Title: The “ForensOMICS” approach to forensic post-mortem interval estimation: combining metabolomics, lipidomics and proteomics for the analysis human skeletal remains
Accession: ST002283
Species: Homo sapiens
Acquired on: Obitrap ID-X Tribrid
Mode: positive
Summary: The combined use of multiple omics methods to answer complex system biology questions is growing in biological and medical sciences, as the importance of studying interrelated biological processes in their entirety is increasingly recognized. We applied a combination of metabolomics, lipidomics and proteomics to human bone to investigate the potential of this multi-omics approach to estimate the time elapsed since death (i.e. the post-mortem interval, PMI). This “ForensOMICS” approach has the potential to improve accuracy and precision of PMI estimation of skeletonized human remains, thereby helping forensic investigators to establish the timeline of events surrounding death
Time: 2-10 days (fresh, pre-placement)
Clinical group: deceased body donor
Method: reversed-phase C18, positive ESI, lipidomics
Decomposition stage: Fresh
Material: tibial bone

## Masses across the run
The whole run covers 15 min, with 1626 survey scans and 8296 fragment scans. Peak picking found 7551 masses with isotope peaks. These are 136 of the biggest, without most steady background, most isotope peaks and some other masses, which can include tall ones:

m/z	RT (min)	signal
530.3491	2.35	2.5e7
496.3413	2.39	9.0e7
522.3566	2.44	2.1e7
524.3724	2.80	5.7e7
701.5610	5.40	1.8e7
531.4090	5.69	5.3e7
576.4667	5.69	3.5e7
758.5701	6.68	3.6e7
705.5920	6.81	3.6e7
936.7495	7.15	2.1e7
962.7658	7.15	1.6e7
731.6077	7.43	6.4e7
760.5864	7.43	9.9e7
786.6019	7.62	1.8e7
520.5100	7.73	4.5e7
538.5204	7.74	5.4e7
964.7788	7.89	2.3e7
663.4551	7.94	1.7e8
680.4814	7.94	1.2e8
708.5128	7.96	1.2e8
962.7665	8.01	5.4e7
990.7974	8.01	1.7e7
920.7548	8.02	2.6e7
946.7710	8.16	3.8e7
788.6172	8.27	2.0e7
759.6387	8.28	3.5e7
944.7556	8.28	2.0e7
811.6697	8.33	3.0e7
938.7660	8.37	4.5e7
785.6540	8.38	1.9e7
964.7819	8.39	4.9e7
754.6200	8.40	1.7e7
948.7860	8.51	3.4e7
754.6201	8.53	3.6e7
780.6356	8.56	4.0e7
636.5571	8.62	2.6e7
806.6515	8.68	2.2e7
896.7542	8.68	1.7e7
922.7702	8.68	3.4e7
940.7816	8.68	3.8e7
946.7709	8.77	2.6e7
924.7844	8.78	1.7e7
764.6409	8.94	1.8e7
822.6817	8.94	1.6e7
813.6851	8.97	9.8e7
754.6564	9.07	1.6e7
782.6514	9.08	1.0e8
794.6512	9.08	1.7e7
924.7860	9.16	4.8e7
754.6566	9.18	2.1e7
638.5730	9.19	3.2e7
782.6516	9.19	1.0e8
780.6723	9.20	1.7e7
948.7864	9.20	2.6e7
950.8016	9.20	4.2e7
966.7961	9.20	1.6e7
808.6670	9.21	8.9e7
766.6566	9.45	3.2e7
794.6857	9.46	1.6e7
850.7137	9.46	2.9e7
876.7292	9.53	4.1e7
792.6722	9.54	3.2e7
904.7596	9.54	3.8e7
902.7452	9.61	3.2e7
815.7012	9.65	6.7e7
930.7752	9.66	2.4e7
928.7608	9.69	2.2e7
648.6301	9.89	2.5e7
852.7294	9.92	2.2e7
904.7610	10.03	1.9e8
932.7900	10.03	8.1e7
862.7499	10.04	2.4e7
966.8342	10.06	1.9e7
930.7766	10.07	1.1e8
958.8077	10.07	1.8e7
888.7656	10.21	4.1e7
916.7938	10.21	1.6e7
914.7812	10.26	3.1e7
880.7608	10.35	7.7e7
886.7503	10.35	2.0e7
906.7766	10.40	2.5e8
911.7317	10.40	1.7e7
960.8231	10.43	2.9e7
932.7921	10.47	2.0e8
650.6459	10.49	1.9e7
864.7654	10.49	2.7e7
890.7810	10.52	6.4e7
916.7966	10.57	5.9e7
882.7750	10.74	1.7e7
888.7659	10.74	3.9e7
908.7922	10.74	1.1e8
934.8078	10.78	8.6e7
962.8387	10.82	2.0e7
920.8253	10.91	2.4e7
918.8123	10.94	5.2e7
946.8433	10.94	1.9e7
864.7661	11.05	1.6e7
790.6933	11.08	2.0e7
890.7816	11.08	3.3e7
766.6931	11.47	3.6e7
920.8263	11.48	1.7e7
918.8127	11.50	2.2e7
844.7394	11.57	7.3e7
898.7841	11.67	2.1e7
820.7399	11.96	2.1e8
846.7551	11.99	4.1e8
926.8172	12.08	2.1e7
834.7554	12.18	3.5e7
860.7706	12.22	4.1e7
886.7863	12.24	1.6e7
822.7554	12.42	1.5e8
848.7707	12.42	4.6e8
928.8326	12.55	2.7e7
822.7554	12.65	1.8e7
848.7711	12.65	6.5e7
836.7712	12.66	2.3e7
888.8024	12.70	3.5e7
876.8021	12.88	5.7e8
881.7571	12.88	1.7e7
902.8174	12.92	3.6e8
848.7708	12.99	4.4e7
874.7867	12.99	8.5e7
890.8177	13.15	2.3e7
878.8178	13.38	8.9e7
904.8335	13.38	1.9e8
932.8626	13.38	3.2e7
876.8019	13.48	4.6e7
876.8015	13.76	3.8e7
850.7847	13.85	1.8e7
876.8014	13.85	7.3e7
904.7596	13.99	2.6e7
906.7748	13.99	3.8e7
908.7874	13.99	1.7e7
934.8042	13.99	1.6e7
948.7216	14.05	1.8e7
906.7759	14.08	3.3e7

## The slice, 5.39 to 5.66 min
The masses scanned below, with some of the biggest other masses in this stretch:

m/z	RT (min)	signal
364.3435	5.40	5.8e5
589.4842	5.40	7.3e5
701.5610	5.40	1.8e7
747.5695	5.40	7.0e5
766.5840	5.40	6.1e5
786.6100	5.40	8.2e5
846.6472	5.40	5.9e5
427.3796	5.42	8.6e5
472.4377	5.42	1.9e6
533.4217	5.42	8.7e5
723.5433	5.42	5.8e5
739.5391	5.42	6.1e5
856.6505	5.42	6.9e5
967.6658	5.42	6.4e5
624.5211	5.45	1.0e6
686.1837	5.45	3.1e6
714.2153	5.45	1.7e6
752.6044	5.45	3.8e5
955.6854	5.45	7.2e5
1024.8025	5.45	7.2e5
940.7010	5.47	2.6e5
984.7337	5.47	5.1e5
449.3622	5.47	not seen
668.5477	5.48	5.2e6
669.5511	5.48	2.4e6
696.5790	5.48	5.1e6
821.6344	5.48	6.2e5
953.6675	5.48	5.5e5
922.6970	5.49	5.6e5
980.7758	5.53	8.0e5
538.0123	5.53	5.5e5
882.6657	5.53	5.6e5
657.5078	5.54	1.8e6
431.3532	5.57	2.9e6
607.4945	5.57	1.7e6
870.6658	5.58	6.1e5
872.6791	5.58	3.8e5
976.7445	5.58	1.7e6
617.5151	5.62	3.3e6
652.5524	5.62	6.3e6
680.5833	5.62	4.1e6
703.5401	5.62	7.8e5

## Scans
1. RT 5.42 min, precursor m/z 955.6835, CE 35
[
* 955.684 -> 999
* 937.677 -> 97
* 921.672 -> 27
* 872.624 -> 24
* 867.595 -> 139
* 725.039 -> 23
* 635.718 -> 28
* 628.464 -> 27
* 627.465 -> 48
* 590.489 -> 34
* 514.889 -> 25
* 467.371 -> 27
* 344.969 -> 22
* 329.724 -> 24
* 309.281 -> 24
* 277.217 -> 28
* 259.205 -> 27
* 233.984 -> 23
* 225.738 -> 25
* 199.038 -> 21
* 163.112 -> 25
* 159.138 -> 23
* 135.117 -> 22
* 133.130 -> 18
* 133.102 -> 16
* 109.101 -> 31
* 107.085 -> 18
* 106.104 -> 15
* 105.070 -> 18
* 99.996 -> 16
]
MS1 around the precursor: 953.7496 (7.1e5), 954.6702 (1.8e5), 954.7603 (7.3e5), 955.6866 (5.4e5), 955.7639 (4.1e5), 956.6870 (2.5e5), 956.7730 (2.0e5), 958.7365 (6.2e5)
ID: Tentatively the lipid Hex2Cer 40:5;O2 (C52H91NO13, [M+NH4]+).
Fragment ions: 955.684 C52H95N2O13+ precursor; 872.624 C51H86NO10+; 867.595 C47H83N2O12+ loss of C5H12O; 628.464 C31H66NO11+; 627.465 C32H67O11+; 467.371 C28H51O5+; 277.217 C18H29O2+; 259.205 C18H27O+; 199.038 C12H7O3+; 163.112 C11H15O+; 159.138 C9H19O2+; 109.101 C8H13+; 107.085 C8H11+; 105.070 C8H9+

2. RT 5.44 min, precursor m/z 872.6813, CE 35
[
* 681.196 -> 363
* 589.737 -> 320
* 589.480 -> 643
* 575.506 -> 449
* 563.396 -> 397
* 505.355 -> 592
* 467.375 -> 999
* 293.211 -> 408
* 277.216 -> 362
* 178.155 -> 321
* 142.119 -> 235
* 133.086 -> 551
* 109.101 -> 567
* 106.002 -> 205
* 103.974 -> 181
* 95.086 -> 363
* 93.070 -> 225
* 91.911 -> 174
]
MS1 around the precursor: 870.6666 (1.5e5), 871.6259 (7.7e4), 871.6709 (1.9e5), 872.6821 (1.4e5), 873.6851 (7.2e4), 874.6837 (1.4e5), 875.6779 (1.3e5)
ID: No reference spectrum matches. No formula scored well. By mass alone: 109.101 C8H13+, 95.086 C7H11+, 93.070 C7H9+.

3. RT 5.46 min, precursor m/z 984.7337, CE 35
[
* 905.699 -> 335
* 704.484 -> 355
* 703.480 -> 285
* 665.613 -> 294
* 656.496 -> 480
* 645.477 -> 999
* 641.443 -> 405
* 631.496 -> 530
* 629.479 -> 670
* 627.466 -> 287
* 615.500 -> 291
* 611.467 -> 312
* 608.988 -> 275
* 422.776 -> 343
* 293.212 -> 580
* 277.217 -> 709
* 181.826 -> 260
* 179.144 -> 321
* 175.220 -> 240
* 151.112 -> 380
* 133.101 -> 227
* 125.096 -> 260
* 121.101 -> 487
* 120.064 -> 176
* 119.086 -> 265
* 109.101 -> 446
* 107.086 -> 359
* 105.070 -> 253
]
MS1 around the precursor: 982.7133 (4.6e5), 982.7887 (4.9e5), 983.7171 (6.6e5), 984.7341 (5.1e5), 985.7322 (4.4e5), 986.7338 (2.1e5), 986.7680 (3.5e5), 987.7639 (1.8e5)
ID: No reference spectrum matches. No formula scored well. By mass alone: 151.112 C10H15O+, 125.096 C8H13O+, 119.086 C9H11+, 109.101 C8H13+, 107.086 C8H11+, 105.070 C8H9+.

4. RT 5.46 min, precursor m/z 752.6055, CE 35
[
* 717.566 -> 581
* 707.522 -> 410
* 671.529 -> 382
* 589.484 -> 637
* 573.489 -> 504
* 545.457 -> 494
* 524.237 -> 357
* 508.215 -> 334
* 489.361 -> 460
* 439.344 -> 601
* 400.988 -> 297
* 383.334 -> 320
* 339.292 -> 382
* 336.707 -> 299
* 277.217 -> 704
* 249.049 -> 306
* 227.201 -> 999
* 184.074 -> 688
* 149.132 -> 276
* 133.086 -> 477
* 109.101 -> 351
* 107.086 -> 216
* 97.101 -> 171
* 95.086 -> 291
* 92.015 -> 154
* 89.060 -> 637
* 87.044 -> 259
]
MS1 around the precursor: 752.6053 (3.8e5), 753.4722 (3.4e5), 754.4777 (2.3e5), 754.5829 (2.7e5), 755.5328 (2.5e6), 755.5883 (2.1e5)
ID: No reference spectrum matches. No formula scored well. Precursor loses H2O + NH3 to 717.566. By mass alone: 149.132 C11H17+, 109.101 C8H13+, 107.086 C8H11+, 97.101 C7H13+, 95.086 C7H11+, 89.060 C4H9O2+, 87.044 C4H7O2+. Commonly read as 89.060 (polyethylene glycol unit), though other structures fit.

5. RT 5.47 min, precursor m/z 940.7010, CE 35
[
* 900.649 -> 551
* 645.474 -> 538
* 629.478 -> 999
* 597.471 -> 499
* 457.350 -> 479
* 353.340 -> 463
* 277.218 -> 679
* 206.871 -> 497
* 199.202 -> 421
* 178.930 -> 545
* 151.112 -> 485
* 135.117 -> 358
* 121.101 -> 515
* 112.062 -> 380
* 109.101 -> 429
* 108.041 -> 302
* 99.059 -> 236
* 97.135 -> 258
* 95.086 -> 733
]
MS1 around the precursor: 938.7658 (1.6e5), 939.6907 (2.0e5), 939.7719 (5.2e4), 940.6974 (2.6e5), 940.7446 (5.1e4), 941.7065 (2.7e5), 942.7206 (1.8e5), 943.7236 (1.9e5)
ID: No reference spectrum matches. No formula scored well. By mass alone: 151.112 C10H15O+, 109.101 C8H13+, 95.086 C7H11+.

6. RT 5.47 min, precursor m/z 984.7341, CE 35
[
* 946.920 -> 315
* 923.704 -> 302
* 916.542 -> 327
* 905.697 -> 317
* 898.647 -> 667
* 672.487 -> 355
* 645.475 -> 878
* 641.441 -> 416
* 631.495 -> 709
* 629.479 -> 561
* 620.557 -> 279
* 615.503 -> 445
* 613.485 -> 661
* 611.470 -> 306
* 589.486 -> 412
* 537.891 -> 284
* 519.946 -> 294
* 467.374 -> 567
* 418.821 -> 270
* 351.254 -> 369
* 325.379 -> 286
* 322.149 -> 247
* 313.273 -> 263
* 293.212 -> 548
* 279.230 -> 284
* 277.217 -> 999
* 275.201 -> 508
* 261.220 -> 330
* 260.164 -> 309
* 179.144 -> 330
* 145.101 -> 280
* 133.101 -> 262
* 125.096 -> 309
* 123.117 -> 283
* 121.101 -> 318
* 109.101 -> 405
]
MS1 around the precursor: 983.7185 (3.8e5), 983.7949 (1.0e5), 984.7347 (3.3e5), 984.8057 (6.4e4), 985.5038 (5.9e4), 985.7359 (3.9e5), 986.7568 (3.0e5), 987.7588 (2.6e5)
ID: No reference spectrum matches. No formula scored well. By mass alone: 145.101 C11H13+, 125.096 C8H13O+, 123.117 C9H15+, 109.101 C8H13+.

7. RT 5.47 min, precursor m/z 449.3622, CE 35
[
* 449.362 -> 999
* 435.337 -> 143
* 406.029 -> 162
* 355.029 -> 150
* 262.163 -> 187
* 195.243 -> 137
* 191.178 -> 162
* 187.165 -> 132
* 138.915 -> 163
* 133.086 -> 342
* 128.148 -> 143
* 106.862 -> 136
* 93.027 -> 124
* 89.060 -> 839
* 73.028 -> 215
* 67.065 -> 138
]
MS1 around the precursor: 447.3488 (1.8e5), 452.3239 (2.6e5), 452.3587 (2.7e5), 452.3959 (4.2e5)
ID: Ion formula probably C26H50NaO4+. This ion alone may not settle the call.

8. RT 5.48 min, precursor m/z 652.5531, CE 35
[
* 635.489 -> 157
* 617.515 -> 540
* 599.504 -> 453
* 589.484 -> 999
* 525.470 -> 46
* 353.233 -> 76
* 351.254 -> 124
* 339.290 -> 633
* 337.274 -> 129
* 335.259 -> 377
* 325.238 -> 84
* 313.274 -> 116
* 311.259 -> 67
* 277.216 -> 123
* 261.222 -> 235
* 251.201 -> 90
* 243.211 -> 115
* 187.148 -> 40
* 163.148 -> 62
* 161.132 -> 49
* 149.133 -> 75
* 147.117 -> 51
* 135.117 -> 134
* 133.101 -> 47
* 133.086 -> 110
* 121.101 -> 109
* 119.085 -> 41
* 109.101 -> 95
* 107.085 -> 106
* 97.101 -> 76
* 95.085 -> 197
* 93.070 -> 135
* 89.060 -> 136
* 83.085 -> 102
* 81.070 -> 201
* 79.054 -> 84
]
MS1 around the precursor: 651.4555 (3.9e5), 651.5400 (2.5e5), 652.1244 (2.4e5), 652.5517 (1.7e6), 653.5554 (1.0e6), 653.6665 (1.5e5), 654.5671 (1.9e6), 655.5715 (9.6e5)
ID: Ion formula probably C39H74NO6+.
Fragment ions: 617.515 C39H69O5+ loss of H2O + NH3; 599.504 C39H67O4+ loss of 2 H2O + NH3; 589.484 C37H65O5+; 353.233 C20H33O5+; 351.254 C21H35O4+; 339.290 C21H39O3+; 337.274 C21H37O3+; 335.259 C21H35O3+; 325.238 C19H33O4+; 313.274 C19H37O3+; 311.259 C19H35O3+; 277.216 C18H29O2+; 261.222 C18H29O+; 251.201 C16H27O2+; 243.211 C18H27+; 187.148 C14H19+; 163.148 C12H19+; 161.132 C12H17+; 149.133 C11H17+; 147.117 C11H15+; 119.085 C9H11+; 109.101 C8H13+; 107.085 C8H11+; 97.101 C7H13+; 95.085 C7H11+; 93.070 C7H9+; 83.085 C6H11+; 81.070 C6H9+; 79.054 C6H7+

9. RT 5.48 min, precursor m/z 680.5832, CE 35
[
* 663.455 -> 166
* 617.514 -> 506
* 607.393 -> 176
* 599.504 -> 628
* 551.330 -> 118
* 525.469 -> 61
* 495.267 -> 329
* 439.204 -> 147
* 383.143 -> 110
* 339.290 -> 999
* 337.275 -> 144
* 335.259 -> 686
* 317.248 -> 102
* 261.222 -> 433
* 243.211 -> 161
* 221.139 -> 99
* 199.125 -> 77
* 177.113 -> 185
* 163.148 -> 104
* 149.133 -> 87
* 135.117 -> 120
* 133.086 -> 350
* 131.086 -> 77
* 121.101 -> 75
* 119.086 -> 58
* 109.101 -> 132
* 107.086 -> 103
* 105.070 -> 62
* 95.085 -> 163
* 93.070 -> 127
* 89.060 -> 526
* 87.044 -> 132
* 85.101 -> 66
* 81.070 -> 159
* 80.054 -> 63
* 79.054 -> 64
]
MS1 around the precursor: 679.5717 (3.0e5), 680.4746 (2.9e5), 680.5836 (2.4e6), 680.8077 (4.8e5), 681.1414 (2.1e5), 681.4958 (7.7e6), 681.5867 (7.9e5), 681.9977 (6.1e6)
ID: Ion C41H78NO6+, likely [M+NH4]+ of C41H74O6; structure open.
Fragment ions: 617.514 C39H69O5+; 599.504 C39H67O4+; 339.290 C21H39O3+; 337.275 C21H37O3+; 335.259 C21H35O3+; 317.248 C21H33O2+; 261.222 C18H29O+; 243.211 C18H27+; 163.148 C12H19+; 149.133 C11H17+; 131.086 C10H11+; 119.086 C9H11+; 109.101 C8H13+; 107.086 C8H11+; 105.070 C8H9+; 95.085 C7H11+; 93.070 C7H9+; 87.044 C4H7O2+; 85.101 C6H13+; 81.070 C6H9+; 79.054 C6H7+

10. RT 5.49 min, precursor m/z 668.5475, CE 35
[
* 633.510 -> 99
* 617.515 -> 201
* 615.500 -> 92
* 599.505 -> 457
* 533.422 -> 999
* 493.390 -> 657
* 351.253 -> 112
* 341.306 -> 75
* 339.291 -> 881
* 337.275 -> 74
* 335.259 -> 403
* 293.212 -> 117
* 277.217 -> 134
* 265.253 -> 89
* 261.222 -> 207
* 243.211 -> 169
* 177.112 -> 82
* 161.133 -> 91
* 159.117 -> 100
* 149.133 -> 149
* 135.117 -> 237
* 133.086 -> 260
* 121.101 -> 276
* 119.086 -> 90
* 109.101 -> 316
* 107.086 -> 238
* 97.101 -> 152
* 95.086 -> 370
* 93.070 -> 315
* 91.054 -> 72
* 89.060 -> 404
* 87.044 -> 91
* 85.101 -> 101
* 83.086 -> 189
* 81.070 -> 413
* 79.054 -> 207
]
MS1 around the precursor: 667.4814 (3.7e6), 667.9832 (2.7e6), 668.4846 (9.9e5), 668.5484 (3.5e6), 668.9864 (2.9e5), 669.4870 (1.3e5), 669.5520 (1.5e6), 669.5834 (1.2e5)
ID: Ion formula probably C39H74NO7+. The spectrum may be mixed.
Fragment ions: 633.510 C39H69O6+ loss of H2O + NH3; 615.500 C39H67O5+ loss of 2 H2O + NH3; 493.390 C30H53O5+; 351.253 C21H35O4+; 341.306 C21H41O3+; 339.291 C21H39O3+; 337.275 C21H37O3+; 335.259 C21H35O3+; 293.212 C18H29O3+; 277.217 C18H29O2+; 265.253 C18H33O+; 261.222 C18H29O+; 243.211 C18H27+; 161.133 C12H17+; 159.117 C12H15+; 149.133 C11H17+; 119.086 C9H11+; 109.101 C8H13+; 107.086 C8H11+; 97.101 C7H13+; 95.086 C7H11+; 93.070 C7H9+; 91.054 C7H7+; 87.044 C4H7O2+; 85.101 C6H13+; 83.086 C6H11+; 81.070 C6H9+; 79.054 C6H7+

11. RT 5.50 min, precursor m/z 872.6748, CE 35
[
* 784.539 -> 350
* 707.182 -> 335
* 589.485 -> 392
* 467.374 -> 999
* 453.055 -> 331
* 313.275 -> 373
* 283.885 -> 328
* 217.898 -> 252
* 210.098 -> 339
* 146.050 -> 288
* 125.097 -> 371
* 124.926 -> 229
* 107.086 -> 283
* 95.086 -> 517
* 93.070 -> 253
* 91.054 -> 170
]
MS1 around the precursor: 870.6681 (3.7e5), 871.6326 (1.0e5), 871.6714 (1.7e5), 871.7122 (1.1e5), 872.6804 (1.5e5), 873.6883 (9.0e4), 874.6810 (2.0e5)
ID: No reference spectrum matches. No formula scored well. By mass alone: 125.097 C8H13O+, 107.086 C8H11+, 95.086 C7H11+, 93.070 C7H9+, 91.054 C7H7+. Commonly read as 91.054 (benzyl or tropylium), though other structures fit.

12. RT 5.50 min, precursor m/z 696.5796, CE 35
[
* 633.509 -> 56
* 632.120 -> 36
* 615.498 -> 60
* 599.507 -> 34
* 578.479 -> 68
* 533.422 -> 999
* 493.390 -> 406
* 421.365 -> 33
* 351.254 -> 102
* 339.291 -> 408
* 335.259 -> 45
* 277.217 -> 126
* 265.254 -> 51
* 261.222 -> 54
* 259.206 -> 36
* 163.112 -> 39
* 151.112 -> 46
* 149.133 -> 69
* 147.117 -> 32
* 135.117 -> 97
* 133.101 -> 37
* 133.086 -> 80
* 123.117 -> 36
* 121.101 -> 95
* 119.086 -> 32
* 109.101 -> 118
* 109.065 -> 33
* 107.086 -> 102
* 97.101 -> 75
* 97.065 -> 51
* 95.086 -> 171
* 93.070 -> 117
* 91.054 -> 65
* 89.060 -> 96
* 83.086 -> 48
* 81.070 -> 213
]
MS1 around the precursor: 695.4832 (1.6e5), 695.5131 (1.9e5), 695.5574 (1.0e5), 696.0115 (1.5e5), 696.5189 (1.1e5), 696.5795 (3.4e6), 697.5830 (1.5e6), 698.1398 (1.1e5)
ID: Ion formula probably C41H78NO7+. A better scan would help confirm this.
Fragment ions: 633.509 C39H69O6+; 615.498 C39H67O5+; 578.479 C35H64NO5+; 493.390 C30H53O5+; 351.254 C21H35O4+; 339.291 C21H39O3+; 335.259 C21H35O3+; 277.217 C18H29O2+; 265.254 C18H33O+; 261.222 C18H29O+; 151.112 C10H15O+; 149.133 C11H17+; 109.101 C8H13+; 107.086 C8H11+; 97.101 C7H13+; 97.065 C6H9O+; 95.086 C7H11+; 93.070 C7H9+; 91.054 C7H7+; 83.086 C6H11+; 81.070 C6H9+

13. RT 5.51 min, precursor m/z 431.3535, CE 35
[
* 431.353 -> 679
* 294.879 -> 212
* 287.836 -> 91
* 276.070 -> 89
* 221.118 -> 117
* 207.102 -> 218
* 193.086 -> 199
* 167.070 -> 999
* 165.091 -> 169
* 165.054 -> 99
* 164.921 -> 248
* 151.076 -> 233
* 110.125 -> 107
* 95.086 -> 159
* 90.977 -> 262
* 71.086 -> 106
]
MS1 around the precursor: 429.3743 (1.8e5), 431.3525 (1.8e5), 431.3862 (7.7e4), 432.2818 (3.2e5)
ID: Ion formula probably C28H47O3+. A better scan would help confirm this.
Fragment ions: 431.353 C28H47O3+ precursor; 221.118 C13H17O3+; 207.102 C12H15O3+; 193.086 C11H13O3+; 167.070 C9H11O3+; 165.091 C10H13O2+; 165.054 C9H9O3+; 151.076 C9H11O2+; 95.086 C7H11+; 71.086 C5H11+
Structure candidates for C28H46O3 [M+H]+, most likely first: CC(=CCC1=C(O)C(C)=C(C)C(=O)C1=O)CCCC(C)CCCC(C)CCCC(C)C 0.09; CC1=C(C)C2=C(CCC(C)(CCCC(C)CCCC(C)CCCC(C)C)O2)C(=O)C1=O 0.06; COC1=C(CC=C(C)CCCC(C)CCCC(C)CCCC(C)C)C(=O)C(C)=CC1=O 0.04; not listed 0.81

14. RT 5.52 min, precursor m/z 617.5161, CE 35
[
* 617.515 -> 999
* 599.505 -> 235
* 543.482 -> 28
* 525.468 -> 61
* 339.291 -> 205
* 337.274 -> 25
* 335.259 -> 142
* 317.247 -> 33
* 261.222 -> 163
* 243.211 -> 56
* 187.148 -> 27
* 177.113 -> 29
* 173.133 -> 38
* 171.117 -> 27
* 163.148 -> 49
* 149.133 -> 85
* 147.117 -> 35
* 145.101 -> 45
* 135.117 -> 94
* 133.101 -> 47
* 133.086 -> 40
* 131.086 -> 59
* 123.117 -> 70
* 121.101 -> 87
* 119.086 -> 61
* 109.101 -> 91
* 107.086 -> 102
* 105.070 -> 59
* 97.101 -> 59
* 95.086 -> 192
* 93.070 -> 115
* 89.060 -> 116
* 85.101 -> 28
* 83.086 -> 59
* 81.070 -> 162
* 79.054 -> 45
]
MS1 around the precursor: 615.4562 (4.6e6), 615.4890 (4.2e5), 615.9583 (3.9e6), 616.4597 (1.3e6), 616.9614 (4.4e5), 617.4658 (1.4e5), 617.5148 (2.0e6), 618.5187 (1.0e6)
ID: Comes out with scan 9, which has this ion among its fragments, so it may be a piece broken off in the ion source. From this scan alone: Ion formula probably C39H69O5+.
Fragment ions: 617.515 C39H69O5+ precursor; 599.505 C39H67O4+ loss of H2O; 525.468 C36H61O2+ loss of C3H8O3; 339.291 C21H39O3+; 337.274 C21H37O3+; 335.259 C21H35O3+; 317.247 C21H33O2+; 261.222 C18H29O+; 243.211 C18H27+; 187.148 C14H19+; 173.133 C13H17+; 171.117 C13H15+; 163.148 C12H19+; 149.133 C11H17+; 147.117 C11H15+; 145.101 C11H13+; 131.086 C10H11+; 123.117 C9H15+; 119.086 C9H11+; 109.101 C8H13+; 107.086 C8H11+; 105.070 C8H9+; 97.101 C7H13+; 95.086 C7H11+; 93.070 C7H9+; 85.101 C6H13+; 83.086 C6H11+; 81.070 C6H9+; 79.054 C6H7+

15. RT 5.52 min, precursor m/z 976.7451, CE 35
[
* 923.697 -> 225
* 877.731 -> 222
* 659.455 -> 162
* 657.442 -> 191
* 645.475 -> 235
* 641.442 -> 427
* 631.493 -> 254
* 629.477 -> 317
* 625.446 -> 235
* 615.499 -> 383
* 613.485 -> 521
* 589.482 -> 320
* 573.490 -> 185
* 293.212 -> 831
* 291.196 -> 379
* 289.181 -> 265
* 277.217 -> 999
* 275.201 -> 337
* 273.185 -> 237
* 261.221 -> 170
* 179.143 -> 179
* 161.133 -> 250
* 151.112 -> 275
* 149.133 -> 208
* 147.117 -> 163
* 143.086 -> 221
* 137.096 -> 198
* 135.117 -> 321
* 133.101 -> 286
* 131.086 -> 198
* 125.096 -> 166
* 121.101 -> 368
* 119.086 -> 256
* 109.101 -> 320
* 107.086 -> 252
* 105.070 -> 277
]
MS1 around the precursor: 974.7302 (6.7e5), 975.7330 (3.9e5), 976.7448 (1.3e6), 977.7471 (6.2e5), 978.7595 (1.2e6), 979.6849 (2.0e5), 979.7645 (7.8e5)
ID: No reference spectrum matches. No formula scored well. By mass alone: 161.133 C12H17+, 151.112 C10H15O+, 149.133 C11H17+, 147.117 C11H15+, 143.086 C11H11+, 137.096 C9H13O+, 131.086 C10H11+, 125.096 C8H13O+, 119.086 C9H11+, 109.101 C8H13+, 107.086 C8H11+, 105.070 C8H9+.

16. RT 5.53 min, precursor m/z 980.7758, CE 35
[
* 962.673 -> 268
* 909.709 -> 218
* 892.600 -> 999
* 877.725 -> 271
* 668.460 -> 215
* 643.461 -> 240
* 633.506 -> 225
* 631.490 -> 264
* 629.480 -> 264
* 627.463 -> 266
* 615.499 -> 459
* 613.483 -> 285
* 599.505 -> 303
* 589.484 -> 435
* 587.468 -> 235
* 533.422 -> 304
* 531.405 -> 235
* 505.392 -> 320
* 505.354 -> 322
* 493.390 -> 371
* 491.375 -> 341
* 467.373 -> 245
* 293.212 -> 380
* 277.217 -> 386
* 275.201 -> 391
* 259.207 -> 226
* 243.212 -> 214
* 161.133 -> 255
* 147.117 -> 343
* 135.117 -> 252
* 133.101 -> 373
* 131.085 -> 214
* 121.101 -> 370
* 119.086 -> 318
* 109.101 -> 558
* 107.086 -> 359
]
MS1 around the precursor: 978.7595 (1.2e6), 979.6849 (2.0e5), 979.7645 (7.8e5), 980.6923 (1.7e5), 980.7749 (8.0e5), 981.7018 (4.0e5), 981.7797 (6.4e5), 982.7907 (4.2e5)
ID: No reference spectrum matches. No formula scored well. By mass alone: 161.133 C12H17+, 147.117 C11H15+, 131.085 C10H11+, 119.086 C9H11+, 109.101 C8H13+, 107.086 C8H11+.

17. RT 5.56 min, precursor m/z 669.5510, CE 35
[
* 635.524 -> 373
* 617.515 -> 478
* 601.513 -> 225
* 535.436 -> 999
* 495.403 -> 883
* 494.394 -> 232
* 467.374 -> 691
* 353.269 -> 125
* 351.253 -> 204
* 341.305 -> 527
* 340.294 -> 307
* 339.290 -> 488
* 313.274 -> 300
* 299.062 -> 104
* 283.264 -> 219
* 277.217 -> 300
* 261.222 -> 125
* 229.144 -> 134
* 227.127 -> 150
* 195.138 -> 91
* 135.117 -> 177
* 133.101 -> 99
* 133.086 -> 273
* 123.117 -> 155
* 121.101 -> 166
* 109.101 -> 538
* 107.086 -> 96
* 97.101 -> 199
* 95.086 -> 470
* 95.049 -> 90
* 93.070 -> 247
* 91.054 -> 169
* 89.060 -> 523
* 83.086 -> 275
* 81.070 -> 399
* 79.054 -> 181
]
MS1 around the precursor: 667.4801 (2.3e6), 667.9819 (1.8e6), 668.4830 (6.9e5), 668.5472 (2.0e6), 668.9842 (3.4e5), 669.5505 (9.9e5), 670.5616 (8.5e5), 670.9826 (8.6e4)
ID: Ion formula probably C39H74NO7+.

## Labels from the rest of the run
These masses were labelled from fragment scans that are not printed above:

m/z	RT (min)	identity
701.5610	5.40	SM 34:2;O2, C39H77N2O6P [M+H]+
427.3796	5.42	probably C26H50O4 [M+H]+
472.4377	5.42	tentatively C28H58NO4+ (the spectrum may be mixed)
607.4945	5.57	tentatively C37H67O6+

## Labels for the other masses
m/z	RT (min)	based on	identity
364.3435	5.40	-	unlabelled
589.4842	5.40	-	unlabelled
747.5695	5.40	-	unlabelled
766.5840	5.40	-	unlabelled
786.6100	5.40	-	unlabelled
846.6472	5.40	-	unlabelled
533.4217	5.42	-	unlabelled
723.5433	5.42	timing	probably [M+Na]+ of the molecule that gives 701.5610 (SM 34:2;O2)
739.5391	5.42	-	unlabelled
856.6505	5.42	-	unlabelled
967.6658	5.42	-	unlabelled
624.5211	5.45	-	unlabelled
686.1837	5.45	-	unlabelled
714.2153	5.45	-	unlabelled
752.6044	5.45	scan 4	unlabelled
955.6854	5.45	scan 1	tentatively Hex2Cer 40:5;O2, C52H91NO13 [M+NH4]+
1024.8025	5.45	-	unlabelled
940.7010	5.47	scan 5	unlabelled
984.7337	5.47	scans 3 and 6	unlabelled
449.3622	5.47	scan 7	tentatively C26H50NaO4+ (not in the survey scan, so doubtful)
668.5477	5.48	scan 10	tentatively C39H74NO7+ (the spectrum may be mixed)
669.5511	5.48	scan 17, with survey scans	probably an isotope peak of 668.5477
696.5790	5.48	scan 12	tentatively C41H78NO7+
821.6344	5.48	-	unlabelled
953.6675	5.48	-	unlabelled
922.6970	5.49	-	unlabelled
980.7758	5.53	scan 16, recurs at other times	unlabelled (perhaps background, or a peak's tail)
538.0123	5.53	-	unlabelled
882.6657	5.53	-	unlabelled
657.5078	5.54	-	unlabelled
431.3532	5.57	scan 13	tentatively C28H47O3+
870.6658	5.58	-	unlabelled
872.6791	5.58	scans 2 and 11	unlabelled
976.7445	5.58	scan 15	unlabelled
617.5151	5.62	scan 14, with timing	C39H69O5+, probably an in-source fragment of the molecule that gives 680.5833 (C41H74O6)
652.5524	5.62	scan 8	tentatively C39H74NO6+
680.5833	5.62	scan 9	probably C41H74O6 [M+NH4]+
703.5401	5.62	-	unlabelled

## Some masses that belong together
- At 5.40 min, 2 masses probably come from one molecule, SM 34:2;O2 (C39H77N2O6P): 701.5610 [M+H]+ and 723.5433 [M+Na]+.
- At 5.62 min, 2 masses probably come from one molecule, C41H74O6: 680.5833 [M+NH4]+ and 617.5151 fragment.